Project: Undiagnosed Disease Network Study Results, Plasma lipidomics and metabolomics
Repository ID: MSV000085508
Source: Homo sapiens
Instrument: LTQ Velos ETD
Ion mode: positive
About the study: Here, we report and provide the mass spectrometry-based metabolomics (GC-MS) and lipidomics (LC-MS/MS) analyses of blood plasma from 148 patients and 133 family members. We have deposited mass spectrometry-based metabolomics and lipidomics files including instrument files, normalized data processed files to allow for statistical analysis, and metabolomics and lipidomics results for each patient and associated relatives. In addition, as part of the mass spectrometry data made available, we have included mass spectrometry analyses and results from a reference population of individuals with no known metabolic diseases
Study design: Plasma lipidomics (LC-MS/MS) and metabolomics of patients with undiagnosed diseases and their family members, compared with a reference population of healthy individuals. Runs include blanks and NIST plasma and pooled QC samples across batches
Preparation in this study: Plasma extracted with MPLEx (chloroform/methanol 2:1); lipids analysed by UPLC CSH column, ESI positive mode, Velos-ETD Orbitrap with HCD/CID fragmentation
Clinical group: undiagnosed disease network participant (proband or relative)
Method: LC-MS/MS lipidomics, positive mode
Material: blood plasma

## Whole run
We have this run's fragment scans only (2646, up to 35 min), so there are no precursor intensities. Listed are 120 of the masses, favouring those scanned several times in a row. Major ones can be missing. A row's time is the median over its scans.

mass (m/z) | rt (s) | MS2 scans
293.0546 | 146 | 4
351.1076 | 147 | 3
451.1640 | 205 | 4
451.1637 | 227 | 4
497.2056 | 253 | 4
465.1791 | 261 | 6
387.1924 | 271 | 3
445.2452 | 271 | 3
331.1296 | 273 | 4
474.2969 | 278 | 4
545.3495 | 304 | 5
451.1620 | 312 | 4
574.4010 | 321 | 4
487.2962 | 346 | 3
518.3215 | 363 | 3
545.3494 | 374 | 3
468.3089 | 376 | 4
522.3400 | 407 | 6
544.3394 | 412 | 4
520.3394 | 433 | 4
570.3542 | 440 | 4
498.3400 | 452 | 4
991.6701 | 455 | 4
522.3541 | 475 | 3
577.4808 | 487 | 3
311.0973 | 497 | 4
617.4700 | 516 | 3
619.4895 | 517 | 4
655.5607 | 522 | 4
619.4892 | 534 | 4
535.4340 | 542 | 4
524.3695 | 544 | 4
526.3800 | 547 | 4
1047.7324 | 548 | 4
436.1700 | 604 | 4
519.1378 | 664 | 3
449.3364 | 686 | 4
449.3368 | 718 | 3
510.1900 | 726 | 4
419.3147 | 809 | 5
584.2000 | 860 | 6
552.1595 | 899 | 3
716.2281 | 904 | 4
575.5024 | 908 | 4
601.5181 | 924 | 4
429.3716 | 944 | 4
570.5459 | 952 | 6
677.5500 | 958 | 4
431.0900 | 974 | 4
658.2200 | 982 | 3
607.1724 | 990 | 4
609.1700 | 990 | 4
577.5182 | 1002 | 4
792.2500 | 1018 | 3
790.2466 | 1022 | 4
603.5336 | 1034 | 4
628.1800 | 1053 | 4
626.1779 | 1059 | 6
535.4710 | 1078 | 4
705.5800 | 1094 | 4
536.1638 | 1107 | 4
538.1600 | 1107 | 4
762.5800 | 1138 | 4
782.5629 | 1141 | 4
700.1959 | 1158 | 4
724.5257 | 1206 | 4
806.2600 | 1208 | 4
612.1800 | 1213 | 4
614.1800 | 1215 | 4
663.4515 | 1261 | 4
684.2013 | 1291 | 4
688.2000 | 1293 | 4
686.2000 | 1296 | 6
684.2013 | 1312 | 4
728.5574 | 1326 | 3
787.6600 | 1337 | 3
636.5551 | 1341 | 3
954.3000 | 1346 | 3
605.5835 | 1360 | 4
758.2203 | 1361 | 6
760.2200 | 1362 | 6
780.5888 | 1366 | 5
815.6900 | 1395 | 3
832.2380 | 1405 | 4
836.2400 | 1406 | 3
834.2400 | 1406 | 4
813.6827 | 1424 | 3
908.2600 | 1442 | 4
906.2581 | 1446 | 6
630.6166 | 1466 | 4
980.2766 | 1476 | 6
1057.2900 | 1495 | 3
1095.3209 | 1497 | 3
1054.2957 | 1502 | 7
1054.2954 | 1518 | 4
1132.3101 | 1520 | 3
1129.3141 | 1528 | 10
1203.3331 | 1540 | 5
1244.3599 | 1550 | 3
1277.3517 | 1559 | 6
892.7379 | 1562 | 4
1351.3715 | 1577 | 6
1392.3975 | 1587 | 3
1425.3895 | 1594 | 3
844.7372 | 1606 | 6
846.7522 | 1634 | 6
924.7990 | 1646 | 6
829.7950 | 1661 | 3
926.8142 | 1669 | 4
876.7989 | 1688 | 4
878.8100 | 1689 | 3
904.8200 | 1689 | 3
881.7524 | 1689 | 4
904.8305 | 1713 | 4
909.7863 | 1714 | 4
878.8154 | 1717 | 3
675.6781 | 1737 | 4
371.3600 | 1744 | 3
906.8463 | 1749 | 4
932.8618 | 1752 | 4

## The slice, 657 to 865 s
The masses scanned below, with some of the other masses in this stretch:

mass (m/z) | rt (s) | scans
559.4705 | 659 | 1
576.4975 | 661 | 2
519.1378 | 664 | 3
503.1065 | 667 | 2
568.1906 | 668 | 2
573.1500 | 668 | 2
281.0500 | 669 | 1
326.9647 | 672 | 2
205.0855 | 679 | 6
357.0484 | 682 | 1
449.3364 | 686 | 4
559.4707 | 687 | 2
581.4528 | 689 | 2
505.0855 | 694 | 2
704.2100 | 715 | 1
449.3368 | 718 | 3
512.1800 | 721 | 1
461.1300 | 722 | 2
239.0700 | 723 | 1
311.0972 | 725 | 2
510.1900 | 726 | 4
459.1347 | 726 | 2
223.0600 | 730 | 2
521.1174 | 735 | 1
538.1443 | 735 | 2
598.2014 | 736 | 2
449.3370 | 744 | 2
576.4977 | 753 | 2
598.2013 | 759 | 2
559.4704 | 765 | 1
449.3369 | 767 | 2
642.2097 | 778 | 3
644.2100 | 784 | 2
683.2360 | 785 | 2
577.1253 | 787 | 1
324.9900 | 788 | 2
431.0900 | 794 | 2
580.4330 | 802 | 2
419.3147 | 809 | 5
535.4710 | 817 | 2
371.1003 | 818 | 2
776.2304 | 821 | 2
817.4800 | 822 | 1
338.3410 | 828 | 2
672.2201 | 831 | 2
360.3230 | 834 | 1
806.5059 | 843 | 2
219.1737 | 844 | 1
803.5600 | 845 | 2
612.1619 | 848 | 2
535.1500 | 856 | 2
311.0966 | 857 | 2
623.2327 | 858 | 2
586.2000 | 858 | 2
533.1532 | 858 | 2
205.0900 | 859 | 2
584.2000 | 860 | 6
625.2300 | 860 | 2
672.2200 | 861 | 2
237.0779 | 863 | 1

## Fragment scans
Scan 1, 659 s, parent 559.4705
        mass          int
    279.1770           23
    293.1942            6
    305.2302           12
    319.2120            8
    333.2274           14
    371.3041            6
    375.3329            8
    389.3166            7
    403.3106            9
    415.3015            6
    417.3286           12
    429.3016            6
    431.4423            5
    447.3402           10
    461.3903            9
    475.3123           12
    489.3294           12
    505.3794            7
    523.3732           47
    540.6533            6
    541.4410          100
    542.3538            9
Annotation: Composition C36H63O4+; not identified further. A better scan would help confirm this. Some main peaks are unassigned, so the spectrum may be mixed.

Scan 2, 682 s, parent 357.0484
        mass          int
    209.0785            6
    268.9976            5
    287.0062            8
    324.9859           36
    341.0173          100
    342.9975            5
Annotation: Likely siloxane background ion.

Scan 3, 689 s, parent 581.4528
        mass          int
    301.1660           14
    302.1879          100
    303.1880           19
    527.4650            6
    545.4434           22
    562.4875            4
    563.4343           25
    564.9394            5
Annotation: Ion formula probably C36H62NaO4+. This ion alone may not settle the call.
Assigned peaks: 302.1879 = C19H26O3+•

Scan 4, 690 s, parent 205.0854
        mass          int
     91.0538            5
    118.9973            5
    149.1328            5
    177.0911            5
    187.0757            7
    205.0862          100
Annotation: Composition C12H13O3+; not identified further.
Assigned peaks: 91.0538 = C7H7+; 177.0911 = C11H13O2+; 187.0757 = C12H11O2+; 205.0862 = C12H13O3+ precursor
Ranked candidates for C12H12O3 [M+H]+: 3,6,7,8-tetrahydro-2H-furo[2,3-g]chromene-4-carbaldehyde, O=Cc1c2c(cc3c1OCCC3)OCC2 (0.08); 4-ethenyl-6-methyl-3,4-dihydro-2H-chromene-5,8-dione, C=CC1CCOC2=C1C(=O)C(C)=CC2=O (0.06); 7-[(E)-1-hydroxyprop-1-en-2-yl]-2,3-dihydrochromen-4-one, CC(=CO)c1ccc2c(c1)OCCC2=O (0.04); not listed (0.82)

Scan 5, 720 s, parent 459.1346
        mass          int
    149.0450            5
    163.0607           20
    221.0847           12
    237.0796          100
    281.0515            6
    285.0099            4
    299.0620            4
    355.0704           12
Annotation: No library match. Candidate ion formulas, none certain: C17H31O10S2+, score 0.12.

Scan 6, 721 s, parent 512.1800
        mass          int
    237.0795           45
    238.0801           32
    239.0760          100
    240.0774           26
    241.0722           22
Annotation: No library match. No formula scored well.

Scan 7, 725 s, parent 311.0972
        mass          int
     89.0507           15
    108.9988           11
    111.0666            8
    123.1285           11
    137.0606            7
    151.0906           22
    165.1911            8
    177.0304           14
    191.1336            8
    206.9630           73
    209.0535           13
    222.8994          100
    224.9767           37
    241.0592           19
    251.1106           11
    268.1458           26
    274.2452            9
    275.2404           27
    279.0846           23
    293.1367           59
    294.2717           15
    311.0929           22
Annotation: Likely siloxane background ion. A better scan would help confirm this.

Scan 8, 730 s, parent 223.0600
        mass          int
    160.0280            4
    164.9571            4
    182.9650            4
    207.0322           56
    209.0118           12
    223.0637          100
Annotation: Likely siloxane background ion.

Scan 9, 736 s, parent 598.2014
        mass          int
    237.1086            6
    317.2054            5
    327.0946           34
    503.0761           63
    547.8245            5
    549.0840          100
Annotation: Likely siloxane background ion. A better scan would help confirm this.

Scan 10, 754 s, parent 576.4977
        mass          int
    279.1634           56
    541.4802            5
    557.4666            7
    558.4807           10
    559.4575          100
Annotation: Ion formula probably C36H66NO4+. A better scan would help confirm this.

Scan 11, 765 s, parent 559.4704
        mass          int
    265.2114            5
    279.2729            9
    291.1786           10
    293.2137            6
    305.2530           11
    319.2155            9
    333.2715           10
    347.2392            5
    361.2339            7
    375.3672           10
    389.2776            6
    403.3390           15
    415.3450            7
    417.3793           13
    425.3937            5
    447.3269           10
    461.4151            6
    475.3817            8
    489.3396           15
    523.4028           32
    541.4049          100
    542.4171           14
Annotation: Ion formula probably C36H63O4+. A better scan would help confirm this. Some main peaks are unassigned, so the spectrum may be mixed.

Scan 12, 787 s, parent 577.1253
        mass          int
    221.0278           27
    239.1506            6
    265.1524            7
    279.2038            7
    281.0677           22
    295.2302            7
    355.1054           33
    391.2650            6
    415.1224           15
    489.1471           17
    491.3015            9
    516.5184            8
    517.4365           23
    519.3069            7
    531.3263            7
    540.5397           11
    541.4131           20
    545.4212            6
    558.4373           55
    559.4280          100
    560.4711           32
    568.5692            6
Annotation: Likely siloxane background ion. A better scan would help confirm this.

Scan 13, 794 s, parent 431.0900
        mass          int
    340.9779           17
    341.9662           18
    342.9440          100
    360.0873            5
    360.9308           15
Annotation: Likely inorganic or metal-containing ion.

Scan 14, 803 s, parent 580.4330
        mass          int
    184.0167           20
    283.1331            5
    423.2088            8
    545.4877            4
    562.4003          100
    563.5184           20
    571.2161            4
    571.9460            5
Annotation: Ion formula probably C30H63NO7P+.
Assigned peaks: 184.0167 = C7H7NO3P+

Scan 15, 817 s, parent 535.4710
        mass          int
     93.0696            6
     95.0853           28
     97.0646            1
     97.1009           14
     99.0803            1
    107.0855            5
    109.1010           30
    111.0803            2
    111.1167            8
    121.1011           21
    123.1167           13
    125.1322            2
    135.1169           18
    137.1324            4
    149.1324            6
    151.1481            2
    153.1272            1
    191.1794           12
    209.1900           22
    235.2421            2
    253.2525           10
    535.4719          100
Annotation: Composition C34H63O4+; not identified further.
Assigned peaks: 93.0696 = C7H9+; 95.0853 = C7H11+; 97.0646 = C6H9O+; 97.1009 = C7H13+; 99.0803 = C6H11O+; 107.0855 = C8H11+; 109.1010 = C8H13+; 111.0803 = C7H11O+; 111.1167 = C8H15+; 121.1011 = C9H13+; 123.1167 = C9H15+; 125.1322 = C9H17+; 135.1169 = C10H15+; 137.1324 = C10H17+; 149.1324 = C11H17+; 151.1481 = C11H19+; 153.1272 = C10H17O+; 191.1794 = C14H23+; 209.1900 = C14H25O+; 235.2421 = C17H31+; 253.2525 = C17H33O+; 535.4719 = C34H63O4+ precursor

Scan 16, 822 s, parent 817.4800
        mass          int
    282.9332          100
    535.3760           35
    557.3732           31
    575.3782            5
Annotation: Composition C40H75NaO13P+; not identified further. A better scan would help confirm this. Some main peaks are unassigned, so the spectrum may be mixed.

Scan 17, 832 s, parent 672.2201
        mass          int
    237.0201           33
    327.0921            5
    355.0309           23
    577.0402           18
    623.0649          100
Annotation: Likely siloxane background ion. A better scan would help confirm this.

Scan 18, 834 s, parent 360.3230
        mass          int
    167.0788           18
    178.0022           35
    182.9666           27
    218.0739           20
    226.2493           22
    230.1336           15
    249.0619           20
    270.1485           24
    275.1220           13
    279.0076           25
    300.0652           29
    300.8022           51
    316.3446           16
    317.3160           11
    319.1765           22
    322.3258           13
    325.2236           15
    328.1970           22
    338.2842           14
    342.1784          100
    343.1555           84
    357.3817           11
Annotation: Composition C22H43NNaO+; not identified further. This ion alone may not settle the call.

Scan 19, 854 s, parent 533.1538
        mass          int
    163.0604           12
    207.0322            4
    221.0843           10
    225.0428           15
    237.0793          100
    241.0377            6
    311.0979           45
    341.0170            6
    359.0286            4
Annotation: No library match. Candidate ion formulas, none certain: C20H29N4O11S+, score 0.30.

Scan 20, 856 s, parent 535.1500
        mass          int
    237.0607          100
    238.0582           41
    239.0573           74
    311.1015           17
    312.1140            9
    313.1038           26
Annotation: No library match. Candidate ion formulas, none certain: C28H24FN2O8+, score 0.10.

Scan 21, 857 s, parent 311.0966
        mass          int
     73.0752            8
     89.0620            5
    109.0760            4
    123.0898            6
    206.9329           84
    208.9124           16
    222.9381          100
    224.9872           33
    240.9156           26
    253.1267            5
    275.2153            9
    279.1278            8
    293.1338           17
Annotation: Likely siloxane background ion. A better scan would help confirm this.

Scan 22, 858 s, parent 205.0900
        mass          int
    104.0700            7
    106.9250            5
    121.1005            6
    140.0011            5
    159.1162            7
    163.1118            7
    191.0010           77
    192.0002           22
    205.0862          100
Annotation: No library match. No formula scored well. Small ions: 159.1162 C12H15+.

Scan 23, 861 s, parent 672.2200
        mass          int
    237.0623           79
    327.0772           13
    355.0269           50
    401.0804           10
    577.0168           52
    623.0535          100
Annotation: Likely siloxane background ion. A better scan would help confirm this.

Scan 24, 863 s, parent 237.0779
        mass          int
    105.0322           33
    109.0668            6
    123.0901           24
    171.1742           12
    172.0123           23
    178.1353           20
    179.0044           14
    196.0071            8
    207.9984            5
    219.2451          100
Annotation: Ion formula probably C12H14ClN2O+. A better scan would help confirm this. Some main peaks are unassigned, so the spectrum may be mixed.

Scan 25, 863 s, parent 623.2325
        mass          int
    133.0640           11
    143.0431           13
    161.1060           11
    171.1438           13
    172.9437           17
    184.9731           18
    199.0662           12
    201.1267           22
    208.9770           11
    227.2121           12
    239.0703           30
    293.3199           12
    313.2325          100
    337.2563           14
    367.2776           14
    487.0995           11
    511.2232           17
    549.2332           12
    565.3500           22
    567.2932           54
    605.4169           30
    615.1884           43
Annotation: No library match. No formula scored well. Precursor loses C2H2O3 to 549.2332.

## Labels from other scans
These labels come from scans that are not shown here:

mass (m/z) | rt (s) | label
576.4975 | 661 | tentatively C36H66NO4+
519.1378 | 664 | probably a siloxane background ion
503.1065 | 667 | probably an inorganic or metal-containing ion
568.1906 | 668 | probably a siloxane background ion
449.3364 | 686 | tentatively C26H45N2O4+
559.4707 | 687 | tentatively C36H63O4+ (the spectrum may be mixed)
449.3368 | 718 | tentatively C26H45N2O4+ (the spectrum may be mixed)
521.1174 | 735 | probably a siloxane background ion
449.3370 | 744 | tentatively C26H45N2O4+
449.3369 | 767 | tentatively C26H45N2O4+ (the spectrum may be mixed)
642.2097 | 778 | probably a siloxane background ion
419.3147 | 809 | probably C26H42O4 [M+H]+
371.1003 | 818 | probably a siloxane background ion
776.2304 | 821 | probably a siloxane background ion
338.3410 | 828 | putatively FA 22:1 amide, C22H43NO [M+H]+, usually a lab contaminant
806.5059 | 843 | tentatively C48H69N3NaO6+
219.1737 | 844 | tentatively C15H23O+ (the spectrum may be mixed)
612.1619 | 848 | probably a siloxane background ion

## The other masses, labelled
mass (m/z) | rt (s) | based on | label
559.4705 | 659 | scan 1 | probably C36H63O4+ (the spectrum may be mixed)
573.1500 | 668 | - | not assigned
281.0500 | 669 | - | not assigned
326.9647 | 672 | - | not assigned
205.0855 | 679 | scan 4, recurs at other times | C12H13O3+ (perhaps background, or a peak's tail)
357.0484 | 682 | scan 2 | probably a siloxane background ion
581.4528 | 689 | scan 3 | tentatively C36H62NaO4+
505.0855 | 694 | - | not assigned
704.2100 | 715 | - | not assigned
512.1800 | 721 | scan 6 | not assigned
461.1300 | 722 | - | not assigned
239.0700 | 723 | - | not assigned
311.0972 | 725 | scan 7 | probably a siloxane background ion
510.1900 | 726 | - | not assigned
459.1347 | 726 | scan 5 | not assigned
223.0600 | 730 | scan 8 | probably a siloxane background ion
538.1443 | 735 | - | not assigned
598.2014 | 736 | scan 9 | probably a siloxane background ion
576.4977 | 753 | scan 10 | tentatively C36H66NO4+
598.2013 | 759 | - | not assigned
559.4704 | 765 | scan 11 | tentatively C36H63O4+ (the spectrum may be mixed)
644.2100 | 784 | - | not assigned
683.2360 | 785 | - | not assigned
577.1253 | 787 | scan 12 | probably a siloxane background ion
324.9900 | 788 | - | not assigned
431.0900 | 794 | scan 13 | probably an inorganic or metal-containing ion
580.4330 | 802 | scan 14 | tentatively C30H63NO7P+
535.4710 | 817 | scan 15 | C34H63O4+
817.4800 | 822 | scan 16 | probably C40H75NaO13P+ (the spectrum may be mixed)
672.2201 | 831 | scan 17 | probably a siloxane background ion
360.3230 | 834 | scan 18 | probably C22H43NNaO+
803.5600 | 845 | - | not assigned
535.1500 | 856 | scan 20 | not assigned
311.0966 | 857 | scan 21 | probably a siloxane background ion
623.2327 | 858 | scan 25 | not assigned
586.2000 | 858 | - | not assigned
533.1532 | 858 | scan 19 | not assigned
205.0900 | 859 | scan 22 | not assigned
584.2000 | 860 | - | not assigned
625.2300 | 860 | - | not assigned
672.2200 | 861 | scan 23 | probably a siloxane background ion
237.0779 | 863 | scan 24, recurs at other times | tentatively C12H14ClN2O+ (the spectrum may be mixed) (perhaps background, or a peak's tail)